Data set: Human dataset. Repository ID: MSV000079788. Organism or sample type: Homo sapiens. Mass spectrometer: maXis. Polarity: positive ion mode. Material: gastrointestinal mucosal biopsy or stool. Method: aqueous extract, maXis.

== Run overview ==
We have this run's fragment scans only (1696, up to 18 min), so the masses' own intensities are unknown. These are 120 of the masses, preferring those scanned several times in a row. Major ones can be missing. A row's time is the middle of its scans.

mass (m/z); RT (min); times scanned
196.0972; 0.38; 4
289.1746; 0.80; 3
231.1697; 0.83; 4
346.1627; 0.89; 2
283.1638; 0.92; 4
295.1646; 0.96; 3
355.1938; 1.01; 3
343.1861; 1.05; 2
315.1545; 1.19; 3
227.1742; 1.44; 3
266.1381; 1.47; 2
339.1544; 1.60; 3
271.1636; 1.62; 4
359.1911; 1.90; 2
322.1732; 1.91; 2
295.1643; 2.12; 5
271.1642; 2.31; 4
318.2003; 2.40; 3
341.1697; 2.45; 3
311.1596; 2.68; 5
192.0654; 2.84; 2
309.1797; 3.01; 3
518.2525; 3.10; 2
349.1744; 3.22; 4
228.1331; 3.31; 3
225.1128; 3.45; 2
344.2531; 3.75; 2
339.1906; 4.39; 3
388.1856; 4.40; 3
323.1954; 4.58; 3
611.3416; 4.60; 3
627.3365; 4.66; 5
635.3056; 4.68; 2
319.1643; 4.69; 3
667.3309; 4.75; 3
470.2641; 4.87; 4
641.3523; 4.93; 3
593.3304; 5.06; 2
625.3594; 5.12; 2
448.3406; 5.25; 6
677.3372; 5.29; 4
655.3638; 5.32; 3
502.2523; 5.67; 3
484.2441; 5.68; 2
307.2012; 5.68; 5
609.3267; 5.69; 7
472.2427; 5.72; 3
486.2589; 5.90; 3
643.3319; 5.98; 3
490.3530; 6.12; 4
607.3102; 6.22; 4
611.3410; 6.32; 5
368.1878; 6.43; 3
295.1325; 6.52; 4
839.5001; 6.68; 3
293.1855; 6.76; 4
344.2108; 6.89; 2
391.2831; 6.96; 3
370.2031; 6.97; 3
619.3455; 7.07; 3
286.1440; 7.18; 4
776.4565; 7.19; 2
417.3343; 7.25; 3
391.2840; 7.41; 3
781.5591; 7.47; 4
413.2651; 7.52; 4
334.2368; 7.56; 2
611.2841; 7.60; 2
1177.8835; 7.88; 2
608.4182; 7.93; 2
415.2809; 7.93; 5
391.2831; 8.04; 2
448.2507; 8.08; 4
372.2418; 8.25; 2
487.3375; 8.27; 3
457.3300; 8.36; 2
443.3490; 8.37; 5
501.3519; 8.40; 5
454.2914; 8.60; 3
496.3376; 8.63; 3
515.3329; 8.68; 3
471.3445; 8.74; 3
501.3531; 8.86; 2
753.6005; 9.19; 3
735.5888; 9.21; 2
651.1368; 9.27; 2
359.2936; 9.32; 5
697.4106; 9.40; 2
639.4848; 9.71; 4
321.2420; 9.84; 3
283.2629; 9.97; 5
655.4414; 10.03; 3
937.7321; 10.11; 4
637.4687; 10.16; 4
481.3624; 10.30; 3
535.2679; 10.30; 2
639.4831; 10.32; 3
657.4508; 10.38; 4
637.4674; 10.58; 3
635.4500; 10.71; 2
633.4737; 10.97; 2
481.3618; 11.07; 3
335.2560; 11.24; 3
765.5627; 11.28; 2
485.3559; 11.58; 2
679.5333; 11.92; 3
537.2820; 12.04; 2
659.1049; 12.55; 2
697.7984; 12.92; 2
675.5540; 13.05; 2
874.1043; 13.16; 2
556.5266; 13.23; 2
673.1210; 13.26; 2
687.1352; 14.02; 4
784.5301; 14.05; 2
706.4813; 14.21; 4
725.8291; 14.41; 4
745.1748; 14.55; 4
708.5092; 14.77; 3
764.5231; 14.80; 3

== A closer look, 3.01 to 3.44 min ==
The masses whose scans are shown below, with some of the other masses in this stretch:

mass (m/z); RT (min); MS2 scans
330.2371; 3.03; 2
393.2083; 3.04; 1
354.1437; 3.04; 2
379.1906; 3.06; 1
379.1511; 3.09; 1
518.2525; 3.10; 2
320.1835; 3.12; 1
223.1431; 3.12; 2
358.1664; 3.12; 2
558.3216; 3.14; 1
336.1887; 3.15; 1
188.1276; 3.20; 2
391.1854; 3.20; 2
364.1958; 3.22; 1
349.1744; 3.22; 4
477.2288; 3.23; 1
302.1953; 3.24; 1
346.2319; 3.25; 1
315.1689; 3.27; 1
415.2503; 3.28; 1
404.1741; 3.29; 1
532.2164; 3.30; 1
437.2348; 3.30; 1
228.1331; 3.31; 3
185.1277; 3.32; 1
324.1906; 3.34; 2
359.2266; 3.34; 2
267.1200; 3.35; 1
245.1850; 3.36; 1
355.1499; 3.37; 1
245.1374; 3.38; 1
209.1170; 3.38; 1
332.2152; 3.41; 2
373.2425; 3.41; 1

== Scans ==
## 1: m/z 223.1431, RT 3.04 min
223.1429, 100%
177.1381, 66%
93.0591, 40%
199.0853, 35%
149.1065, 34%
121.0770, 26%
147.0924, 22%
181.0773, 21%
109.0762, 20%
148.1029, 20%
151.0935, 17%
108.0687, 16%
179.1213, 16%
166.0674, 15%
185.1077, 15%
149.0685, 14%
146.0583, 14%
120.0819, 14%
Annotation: Tentative composition C12H19N2O2+.

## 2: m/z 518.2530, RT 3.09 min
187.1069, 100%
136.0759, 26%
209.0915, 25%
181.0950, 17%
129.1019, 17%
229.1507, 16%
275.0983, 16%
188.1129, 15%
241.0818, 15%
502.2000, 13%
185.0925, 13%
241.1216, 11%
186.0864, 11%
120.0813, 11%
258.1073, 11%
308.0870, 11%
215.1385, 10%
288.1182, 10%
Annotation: Low-mass fragments fit 136.0759 C8H10NO+, 120.0813 C8H10N+. Commonly read as 136.0759 (tyrosine immonium), though other structures fit. Formula: undetermined. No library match.

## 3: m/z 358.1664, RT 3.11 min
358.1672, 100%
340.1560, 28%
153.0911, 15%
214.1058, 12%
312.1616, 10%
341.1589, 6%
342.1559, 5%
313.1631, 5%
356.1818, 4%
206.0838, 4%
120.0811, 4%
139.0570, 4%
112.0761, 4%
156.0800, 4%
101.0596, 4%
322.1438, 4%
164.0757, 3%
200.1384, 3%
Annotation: Mass differences fit H2O to 340.1560, CH2O2 to 312.1616. Low-mass fragments fit 156.0800 C11H10N+, 120.0811 C8H10N+, 112.0761 C6H10NO+. Formula: undetermined. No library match.

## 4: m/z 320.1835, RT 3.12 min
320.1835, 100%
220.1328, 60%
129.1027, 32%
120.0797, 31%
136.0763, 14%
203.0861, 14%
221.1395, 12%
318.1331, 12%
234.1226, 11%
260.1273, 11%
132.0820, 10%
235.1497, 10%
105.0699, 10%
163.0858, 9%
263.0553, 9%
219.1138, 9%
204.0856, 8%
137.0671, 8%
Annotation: Tentative composition C18H26NO4+. This scan alone may not settle the call.

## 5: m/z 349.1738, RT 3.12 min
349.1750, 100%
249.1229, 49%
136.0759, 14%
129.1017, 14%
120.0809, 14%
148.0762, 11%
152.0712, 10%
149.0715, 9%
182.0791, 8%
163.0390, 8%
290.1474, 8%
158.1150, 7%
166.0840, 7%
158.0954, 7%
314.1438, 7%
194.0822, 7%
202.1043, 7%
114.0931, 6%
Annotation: Tentative composition C18H25N2O5+. Confidence 0.59. Class: Carboxylic acids and derivatives.
Ranked candidates for C18H24N2O5 [M+H]+:
- CC(C)(C)OC(=O)N1CCN(CC(=O)O)C(=O)C1Cc1ccccc1 (0.48)
- none of these (0.52)
Peak assignments:
- 120.0809 = C8H10N+
- 129.1017 = C6H13N2O+
- 136.0759 = C8H10NO+
- 148.0762 = C9H10NO+
- 149.0715 = C8H9N2O+
- 152.0712 = C8H10NO2+ (loss of C10H15NO3)
- 158.0954 = C11H12N+ (loss of C7H13NO5)
- 163.0390 = C9H7O3+ (loss of C9H18N2O2)
- 194.0822 = C10H12NO3+ (loss of C8H13NO2)
- 249.1229 = C13H17N2O3+ (loss of C5H8O2)
- 349.1750 = C18H25N2O5+ (precursor)

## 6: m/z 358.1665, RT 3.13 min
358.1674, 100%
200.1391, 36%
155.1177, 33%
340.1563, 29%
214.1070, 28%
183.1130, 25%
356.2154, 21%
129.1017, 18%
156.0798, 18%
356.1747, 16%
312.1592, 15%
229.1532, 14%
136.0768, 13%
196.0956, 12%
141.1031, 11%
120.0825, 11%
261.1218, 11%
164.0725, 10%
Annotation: Tentative composition C18H21FN5O2+. Confidence 0.57.
Peak assignments:
- 120.0825 = C5H11FNO+
- 129.1017 = C6H13N2O+
- 136.0768 = C5H11FNO2+
- 141.1031 = C7H13N2O+
- 155.1177 = C8H15N2O+
- 156.0798 = C11H10N+
- 183.1130 = C9H15N2O2+ (loss of C9H6FN3)
- 196.0956 = C8H12N4O2+•
- 214.1070 = C11H12N5+ (loss of C7H9FO2)
- 261.1218 = C12H15N5O2+•
- 312.1592 = C17H19FN5+ (loss of CH2O2)
- 340.1563 = C18H19FN5O+ (loss of H2O)
- 358.1674 = C18H21FN5O2+ (precursor)

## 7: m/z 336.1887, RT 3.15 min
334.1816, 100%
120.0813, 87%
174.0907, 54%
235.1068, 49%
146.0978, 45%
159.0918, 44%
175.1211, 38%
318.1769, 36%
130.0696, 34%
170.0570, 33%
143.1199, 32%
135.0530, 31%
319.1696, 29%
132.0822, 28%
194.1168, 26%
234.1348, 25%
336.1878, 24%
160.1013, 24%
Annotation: Low-mass fragments fit 120.0813 C8H10N+. Commonly read as 120.0813 (phenylalanine immonium), though other structures fit. Formula: undetermined. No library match.

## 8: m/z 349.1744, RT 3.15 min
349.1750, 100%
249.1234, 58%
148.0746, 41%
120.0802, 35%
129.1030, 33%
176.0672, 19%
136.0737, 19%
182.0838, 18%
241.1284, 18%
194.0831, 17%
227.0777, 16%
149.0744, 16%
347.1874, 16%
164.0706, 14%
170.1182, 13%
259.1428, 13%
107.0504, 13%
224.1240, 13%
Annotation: Tentative composition C18H25N2O5+. This scan alone may not settle the call. Confidence 0.67.
Peak assignments:
- 120.0802 = C8H10N+
- 129.1030 = C6H13N2O+
- 148.0746 = C9H10NO+
- 164.0706 = C9H10NO2+ (loss of C9H15NO3)
- 170.1182 = C9H16NO2+ (loss of C9H9NO3)
- 182.0838 = C12H10N2+•
- 227.0777 = C10H13NO5+•
- 249.1234 = C13H17N2O3+ (loss of C5H8O2)
- 259.1428 = C15H19N2O2+ (loss of C3H6O3)
- 349.1750 = C18H25N2O5+ (precursor)

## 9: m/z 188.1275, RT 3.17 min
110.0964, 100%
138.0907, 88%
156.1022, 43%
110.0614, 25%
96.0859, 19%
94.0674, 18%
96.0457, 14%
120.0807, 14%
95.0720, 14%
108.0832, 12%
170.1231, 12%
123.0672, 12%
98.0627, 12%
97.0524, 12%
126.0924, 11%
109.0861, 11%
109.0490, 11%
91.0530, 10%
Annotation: Likely formula C9H17NO3 ([M+H]+, ion C9H18NO3+). This scan alone may not settle the call. Confidence 0.90.
Peak assignments:
- 91.0530 = C7H7+
- 110.0964 = C7H12N+ (loss of C2H6O3)
- 120.0807 = C8H10N+
- 123.0672 = C7H9NO+•
- 138.0907 = C8H12NO+
- 156.1022 = C8H14NO2+ (loss of CH4O)

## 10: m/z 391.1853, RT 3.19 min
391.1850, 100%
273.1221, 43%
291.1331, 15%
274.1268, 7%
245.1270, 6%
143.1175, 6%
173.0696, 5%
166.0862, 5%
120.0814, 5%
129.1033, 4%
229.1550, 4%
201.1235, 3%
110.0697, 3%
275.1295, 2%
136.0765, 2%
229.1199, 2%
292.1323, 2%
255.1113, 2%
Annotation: Mass differences fit C6H10O4 to 245.1270. Low-mass fragments fit 136.0765 C8H10NO+, 120.0814 C8H10N+. Candidate ion formulas, none certain: C20H27N2O6+ 0.44. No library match.

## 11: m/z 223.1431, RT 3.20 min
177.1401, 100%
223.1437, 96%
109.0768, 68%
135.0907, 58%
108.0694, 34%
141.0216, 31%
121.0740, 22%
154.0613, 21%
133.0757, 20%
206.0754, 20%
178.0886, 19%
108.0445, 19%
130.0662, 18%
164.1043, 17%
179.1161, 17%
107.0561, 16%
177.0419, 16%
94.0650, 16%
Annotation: Composition C12H19N2O2+; not identified further.

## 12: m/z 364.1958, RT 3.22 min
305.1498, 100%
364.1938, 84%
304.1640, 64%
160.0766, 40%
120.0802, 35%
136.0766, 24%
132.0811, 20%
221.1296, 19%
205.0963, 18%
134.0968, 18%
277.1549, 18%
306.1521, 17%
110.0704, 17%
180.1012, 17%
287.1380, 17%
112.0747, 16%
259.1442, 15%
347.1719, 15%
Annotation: Likely metal adduct ion. Confidence 0.50.

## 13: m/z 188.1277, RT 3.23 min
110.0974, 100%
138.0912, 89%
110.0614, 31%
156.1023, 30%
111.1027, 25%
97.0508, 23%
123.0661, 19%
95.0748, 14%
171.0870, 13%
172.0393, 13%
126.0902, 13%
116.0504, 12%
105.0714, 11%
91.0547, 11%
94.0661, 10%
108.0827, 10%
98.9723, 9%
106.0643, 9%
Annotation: Likely formula C9H17NO3 ([M+H]+, ion C9H18NO3+). Confidence 0.92.
Peak assignments:
- 91.0547 = C7H7+
- 94.0661 = C6H8N+
- 106.0643 = C7H8N+
- 110.0974 = C7H12N+ (loss of C2H6O3)
- 126.0902 = C7H12NO+ (loss of C2H6O2)
- 138.0912 = C8H12NO+
- 156.1023 = C8H14NO2+ (loss of CH4O)

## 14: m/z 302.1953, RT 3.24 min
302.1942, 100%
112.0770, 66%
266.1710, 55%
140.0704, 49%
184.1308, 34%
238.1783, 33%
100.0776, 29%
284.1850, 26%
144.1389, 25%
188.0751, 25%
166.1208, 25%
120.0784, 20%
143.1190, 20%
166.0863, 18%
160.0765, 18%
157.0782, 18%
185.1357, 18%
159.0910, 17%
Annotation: Tentative composition C15H28NO5+.

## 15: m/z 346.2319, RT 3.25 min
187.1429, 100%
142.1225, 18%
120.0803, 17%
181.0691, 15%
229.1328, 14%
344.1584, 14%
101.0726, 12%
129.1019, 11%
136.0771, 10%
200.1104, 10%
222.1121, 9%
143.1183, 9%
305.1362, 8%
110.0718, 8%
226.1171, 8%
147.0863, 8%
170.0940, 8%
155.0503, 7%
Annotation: Low-mass fragments fit 143.1183 C7H15N2O+, 120.0803 C8H10N+. Commonly read as 120.0803 (phenylalanine immonium), though other structures fit. Formula: undetermined. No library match.

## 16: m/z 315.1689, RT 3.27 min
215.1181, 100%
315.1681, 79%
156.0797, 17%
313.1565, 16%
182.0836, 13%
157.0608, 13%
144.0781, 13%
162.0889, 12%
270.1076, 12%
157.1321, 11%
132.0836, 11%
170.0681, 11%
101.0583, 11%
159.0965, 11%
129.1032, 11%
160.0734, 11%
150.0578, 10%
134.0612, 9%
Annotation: Tentative composition C18H23N2O3+. Confidence 0.59.
Ranked candidates for C18H22N2O3 [M+H]+:
- CN1CCC(c2cn(C(=O)OC(C)(C)C)c3ccccc23)C1=O (0.06)
- Cc1cccc2ccnc(NCC3COC4(CCOCC4)O3)c12 (0.04)
- none of these (0.90)
Peak assignments:
- 156.0797 = C11H10N+ (loss of C7H13NO3)
- 157.0608 = C6H9N2O3+ (loss of C12H14)
- 170.0681 = C7H10N2O3+•
- 182.0836 = C12H10N2+•
- 215.1181 = C13H15N2O+ (loss of C5H8O2)
- 315.1681 = C18H23N2O3+ (precursor)

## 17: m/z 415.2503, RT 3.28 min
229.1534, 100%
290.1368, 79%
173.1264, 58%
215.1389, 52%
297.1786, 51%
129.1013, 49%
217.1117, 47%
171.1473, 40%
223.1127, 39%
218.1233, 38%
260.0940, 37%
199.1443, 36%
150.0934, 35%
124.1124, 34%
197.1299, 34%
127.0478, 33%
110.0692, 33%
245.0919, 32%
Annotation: Low-mass fragments fit 124.1124 C8H14N+. Formula: undetermined. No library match.

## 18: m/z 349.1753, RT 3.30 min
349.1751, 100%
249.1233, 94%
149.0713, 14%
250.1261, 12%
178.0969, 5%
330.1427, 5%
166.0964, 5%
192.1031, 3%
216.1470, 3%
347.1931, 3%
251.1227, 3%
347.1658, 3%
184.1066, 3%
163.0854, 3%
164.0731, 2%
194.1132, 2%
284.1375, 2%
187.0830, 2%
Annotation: Likely formula C18H24N2O5 ([M+H]+, ion C18H25N2O5+). This scan alone may not settle the call. Confidence 0.77.
Peak assignments:
- 149.0713 = C8H9N2O+
- 249.1233 = C13H17N2O3+ (loss of C5H8O2)
- 349.1751 = C18H25N2O5+ (precursor)

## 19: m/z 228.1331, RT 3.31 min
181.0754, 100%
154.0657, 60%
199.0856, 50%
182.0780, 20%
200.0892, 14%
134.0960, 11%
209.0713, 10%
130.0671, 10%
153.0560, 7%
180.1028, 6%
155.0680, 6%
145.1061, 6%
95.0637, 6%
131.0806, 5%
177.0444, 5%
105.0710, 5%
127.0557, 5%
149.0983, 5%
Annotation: Low-mass fragments fit 131.0806 C5H11N2O2+. Formula: undetermined. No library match.

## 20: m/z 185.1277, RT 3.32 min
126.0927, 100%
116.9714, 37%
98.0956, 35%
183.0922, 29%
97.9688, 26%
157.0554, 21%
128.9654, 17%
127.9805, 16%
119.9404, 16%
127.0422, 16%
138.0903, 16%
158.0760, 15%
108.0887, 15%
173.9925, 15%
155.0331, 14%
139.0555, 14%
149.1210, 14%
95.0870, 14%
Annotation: Likely formula C9H16N2O2 ([M+H]+, ion C9H17N2O2+). Much of the strong signal is not assigned to this ion.

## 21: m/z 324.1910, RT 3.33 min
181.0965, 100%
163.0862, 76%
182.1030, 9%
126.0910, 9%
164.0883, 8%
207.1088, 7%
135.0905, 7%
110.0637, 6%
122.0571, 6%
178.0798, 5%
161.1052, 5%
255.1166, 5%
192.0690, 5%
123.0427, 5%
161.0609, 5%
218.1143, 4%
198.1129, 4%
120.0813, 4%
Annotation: Tentative composition C16H26N3O4+. This scan alone may not settle the call. Confidence 0.75.
Peak assignments:
- 120.0813 = C8H10N+
- 126.0910 = C7H12NO+ (loss of C9H14N2O3)
- 135.0905 = C8H11N2+ (loss of C8H15NO4)
- 163.0862 = C9H11N2O+ (loss of C7H15NO3)
- 181.0965 = C9H13N2O2+ (loss of C7H13NO2)
- 198.1129 = C10H16NO3+ (loss of C6H10N2O)
- 218.1143 = C8H16N3O4+ (loss of C8H10)

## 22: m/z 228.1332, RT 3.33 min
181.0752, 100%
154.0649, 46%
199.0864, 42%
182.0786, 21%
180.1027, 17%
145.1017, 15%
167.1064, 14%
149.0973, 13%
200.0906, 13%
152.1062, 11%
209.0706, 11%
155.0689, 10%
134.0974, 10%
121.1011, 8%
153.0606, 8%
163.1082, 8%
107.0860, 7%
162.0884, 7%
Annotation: Formula: undetermined. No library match.

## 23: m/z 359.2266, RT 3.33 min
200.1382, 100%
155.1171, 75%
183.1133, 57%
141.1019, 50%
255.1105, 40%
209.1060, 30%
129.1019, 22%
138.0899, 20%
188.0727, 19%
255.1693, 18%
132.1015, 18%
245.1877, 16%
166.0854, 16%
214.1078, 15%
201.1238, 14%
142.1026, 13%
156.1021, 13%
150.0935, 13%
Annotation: [M+H]+ of C16H30N4O5; a weak lead is Asn-Ile-Leu, CCC(C)C(NC(=O)C(N)CC(N)=O)C(=O)NC(CC(C)C)C(=O)O or something close to it. Confidence 0.51.
Peak assignments:
- 129.1019 = C6H13N2O+
- 132.1015 = C6H14NO2+
- 138.0899 = C6H10N4+•
- 141.1019 = C7H13N2O+
- 155.1171 = C8H15N2O+
- 156.1021 = C8H14NO2+
- 166.0854 = C9H12NO2+ (loss of C7H19N3O3)
- 183.1133 = C9H15N2O2+ (loss of C7H16N2O3)
- 200.1382 = C9H18N3O2+ (loss of C7H13NO3)
- 201.1238 = C9H17N2O3+ (loss of C7H14N2O2)
- 214.1078 = C10H16NO4+ (loss of C6H15N3O)
- 245.1877 = C15H23N3+•
- 255.1105 = C12H17NO5+•
- 255.1693 = C13H23N2O3+ (loss of C3H8N2O2)

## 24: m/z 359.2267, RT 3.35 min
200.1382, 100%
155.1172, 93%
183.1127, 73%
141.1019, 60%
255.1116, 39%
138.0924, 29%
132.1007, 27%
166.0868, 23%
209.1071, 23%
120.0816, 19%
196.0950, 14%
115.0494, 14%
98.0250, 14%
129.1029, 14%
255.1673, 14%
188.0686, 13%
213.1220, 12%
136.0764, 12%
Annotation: [M+H]+ of C16H30N4O5; a weak lead is Asn-Ile-Leu, CCC(C)C(NC(=O)C(N)CC(N)=O)C(=O)NC(CC(C)C)C(=O)O or something close to it. This scan alone may not settle the call. Confidence 0.51.
Peak assignments:
- 115.0494 = C4H7N2O2+
- 120.0816 = C8H10N+
- 129.1029 = C6H13N2O+
- 136.0764 = C8H10NO+
- 141.1019 = C7H13N2O+
- 155.1172 = C8H15N2O+
- 166.0868 = C9H12NO2+ (loss of C7H19N3O3)
- 183.1127 = C9H15N2O2+ (loss of C7H16N2O3)
- 196.0950 = C8H12N4O2+•
- 200.1382 = C9H18N3O2+ (loss of C7H13NO3)
- 213.1220 = C10H17N2O3+ (loss of C6H14N2O2)
- 255.1673 = C8H23N4O5+ (loss of C8H8)

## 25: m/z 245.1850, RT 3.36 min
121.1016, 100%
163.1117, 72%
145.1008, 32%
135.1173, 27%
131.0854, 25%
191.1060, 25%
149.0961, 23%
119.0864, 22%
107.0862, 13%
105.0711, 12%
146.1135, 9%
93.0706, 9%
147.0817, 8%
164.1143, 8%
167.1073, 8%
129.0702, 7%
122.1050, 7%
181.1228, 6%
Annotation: Candidate ion formulas, none certain: C12H25N2O3+ 0.43. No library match.

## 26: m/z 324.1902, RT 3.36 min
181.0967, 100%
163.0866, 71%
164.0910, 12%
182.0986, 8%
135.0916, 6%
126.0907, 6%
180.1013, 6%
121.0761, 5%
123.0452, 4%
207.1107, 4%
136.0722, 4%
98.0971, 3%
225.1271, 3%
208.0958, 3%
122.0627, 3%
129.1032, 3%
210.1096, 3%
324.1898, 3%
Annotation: Likely formula C16H25N3O4 ([M+H]+, ion C16H26N3O4+). This scan alone may not settle the call. Confidence 0.70.
Peak assignments:
- 121.0761 = C7H9N2+
- 126.0907 = C7H12NO+ (loss of C9H14N2O3)
- 135.0916 = C8H11N2+ (loss of C8H15NO4)
- 163.0866 = C9H11N2O+ (loss of C7H15NO3)
- 180.1013 = C10H14NO2+ (loss of C6H12N2O2)
- 181.0967 = C9H13N2O2+ (loss of C7H13NO2)
- 324.1898 = C16H26N3O4+ (precursor)

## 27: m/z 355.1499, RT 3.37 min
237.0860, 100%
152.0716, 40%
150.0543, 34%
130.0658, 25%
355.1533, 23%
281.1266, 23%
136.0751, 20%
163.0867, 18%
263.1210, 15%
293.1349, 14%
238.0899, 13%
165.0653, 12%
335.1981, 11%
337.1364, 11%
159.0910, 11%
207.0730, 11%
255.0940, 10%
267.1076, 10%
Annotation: Mass differences fit C8H13NO5 to 152.0716. Low-mass fragments fit 159.0910 C10H11N2+, 130.0658 C9H8N+. Commonly read as 130.0658 (indole methylene), though other structures fit. Formula: undetermined. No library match.

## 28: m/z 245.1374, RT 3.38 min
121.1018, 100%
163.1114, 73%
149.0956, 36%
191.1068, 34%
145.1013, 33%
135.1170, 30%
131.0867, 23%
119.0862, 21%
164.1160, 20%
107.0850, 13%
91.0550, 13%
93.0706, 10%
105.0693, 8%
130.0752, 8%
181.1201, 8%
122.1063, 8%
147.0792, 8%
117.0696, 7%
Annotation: Likely formula C12H20O5 ([M+H]+, ion C12H21O5+). Confidence 0.87.
Peak assignments:
- 91.0550 = C7H7+
- 93.0706 = C7H9+ (loss of C5H12O5)
- 105.0693 = C8H9+
- 107.0850 = C8H11+ (loss of C4H10O5)
- 117.0696 = C9H9+
- 119.0862 = C9H11+
- 121.1018 = C9H13+ (loss of C3H8O5)
- 135.1170 = C10H15+ (loss of C2H6O5)
- 145.1013 = C11H13+
- 147.0792 = C10H11O+
- 149.0956 = C10H13O+
- 163.1114 = C11H15O+
- 191.1068 = C12H15O2+ (loss of 3 H2O)

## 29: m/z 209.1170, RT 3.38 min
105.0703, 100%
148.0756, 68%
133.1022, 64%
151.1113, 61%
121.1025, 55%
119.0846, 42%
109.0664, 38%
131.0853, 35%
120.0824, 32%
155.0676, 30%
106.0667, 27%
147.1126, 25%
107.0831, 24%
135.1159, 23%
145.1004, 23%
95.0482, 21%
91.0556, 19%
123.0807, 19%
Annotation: Mass differences fit CH2O2 + H2O to 145.1004. Low-mass fragments fit 145.1004 C11H13+, 131.0853 C10H11+, 123.0807 C8H11O+, 105.0703 C8H9+. Formula: undetermined. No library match.

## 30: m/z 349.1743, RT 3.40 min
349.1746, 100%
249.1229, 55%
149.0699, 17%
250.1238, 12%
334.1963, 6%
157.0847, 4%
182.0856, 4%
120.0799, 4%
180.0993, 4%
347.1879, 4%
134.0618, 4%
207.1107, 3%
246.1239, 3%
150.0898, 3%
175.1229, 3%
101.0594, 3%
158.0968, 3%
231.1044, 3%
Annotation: Tentative composition C18H25N2O5+. Confidence 0.59.
Peak assignments:
- 101.0594 = C5H9O2+
- 120.0799 = C8H10N+
- 149.0699 = C8H9N2O+
- 157.0847 = C8H13O3+ (loss of C10H12N2O2)
- 158.0968 = C11H12N+ (loss of C7H13NO5)
- 175.1229 = C11H15N2+ (loss of C7H10O5)
- 249.1229 = C13H17N2O3+ (loss of C5H8O2)
- 349.1746 = C18H25N2O5+ (precursor)

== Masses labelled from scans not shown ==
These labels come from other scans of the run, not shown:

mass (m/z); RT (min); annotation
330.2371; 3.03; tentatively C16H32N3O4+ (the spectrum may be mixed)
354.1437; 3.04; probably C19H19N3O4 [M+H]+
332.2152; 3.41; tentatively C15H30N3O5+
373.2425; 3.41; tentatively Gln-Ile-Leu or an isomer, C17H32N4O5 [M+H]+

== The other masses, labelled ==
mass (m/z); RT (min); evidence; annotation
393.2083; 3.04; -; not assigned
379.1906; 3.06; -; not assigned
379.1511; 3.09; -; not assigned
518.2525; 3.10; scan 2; not assigned
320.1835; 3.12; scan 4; tentatively C18H26NO4+
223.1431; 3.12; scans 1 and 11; tentatively C12H19N2O2+
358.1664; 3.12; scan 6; tentatively C18H21FN5O2+
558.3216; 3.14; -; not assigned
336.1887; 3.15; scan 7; not assigned
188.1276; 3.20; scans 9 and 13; probably C9H17NO3 [M+H]+
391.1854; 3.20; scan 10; not assigned
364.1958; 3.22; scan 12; probably a metal adduct ion
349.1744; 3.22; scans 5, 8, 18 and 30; probably C18H24N2O5 [M+H]+
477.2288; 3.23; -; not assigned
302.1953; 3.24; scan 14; tentatively C15H28NO5+
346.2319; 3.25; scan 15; not assigned
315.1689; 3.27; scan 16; tentatively C18H23N2O3+
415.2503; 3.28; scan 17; not assigned
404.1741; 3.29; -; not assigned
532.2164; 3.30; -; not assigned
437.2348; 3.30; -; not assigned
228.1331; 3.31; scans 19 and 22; not assigned
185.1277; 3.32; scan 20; probably C9H16N2O2 [M+H]+ (the spectrum may be mixed)
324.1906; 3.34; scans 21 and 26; probably C16H25N3O4 [M+H]+
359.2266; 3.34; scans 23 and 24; tentatively Asn-Ile-Leu or an isomer, C16H30N4O5 [M+H]+
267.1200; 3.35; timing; probably [M+Na]+ of the molecule that gives 245.1374 (C12H20O5)
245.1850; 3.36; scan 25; not assigned
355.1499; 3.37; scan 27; not assigned
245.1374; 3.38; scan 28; probably C12H20O5 [M+H]+
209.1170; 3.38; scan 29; not assigned

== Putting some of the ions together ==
- At 3.38 min, 2 masses probably come from one molecule, C12H20O5: 245.1374 [M+H]+ and 267.1200 [M+Na]+.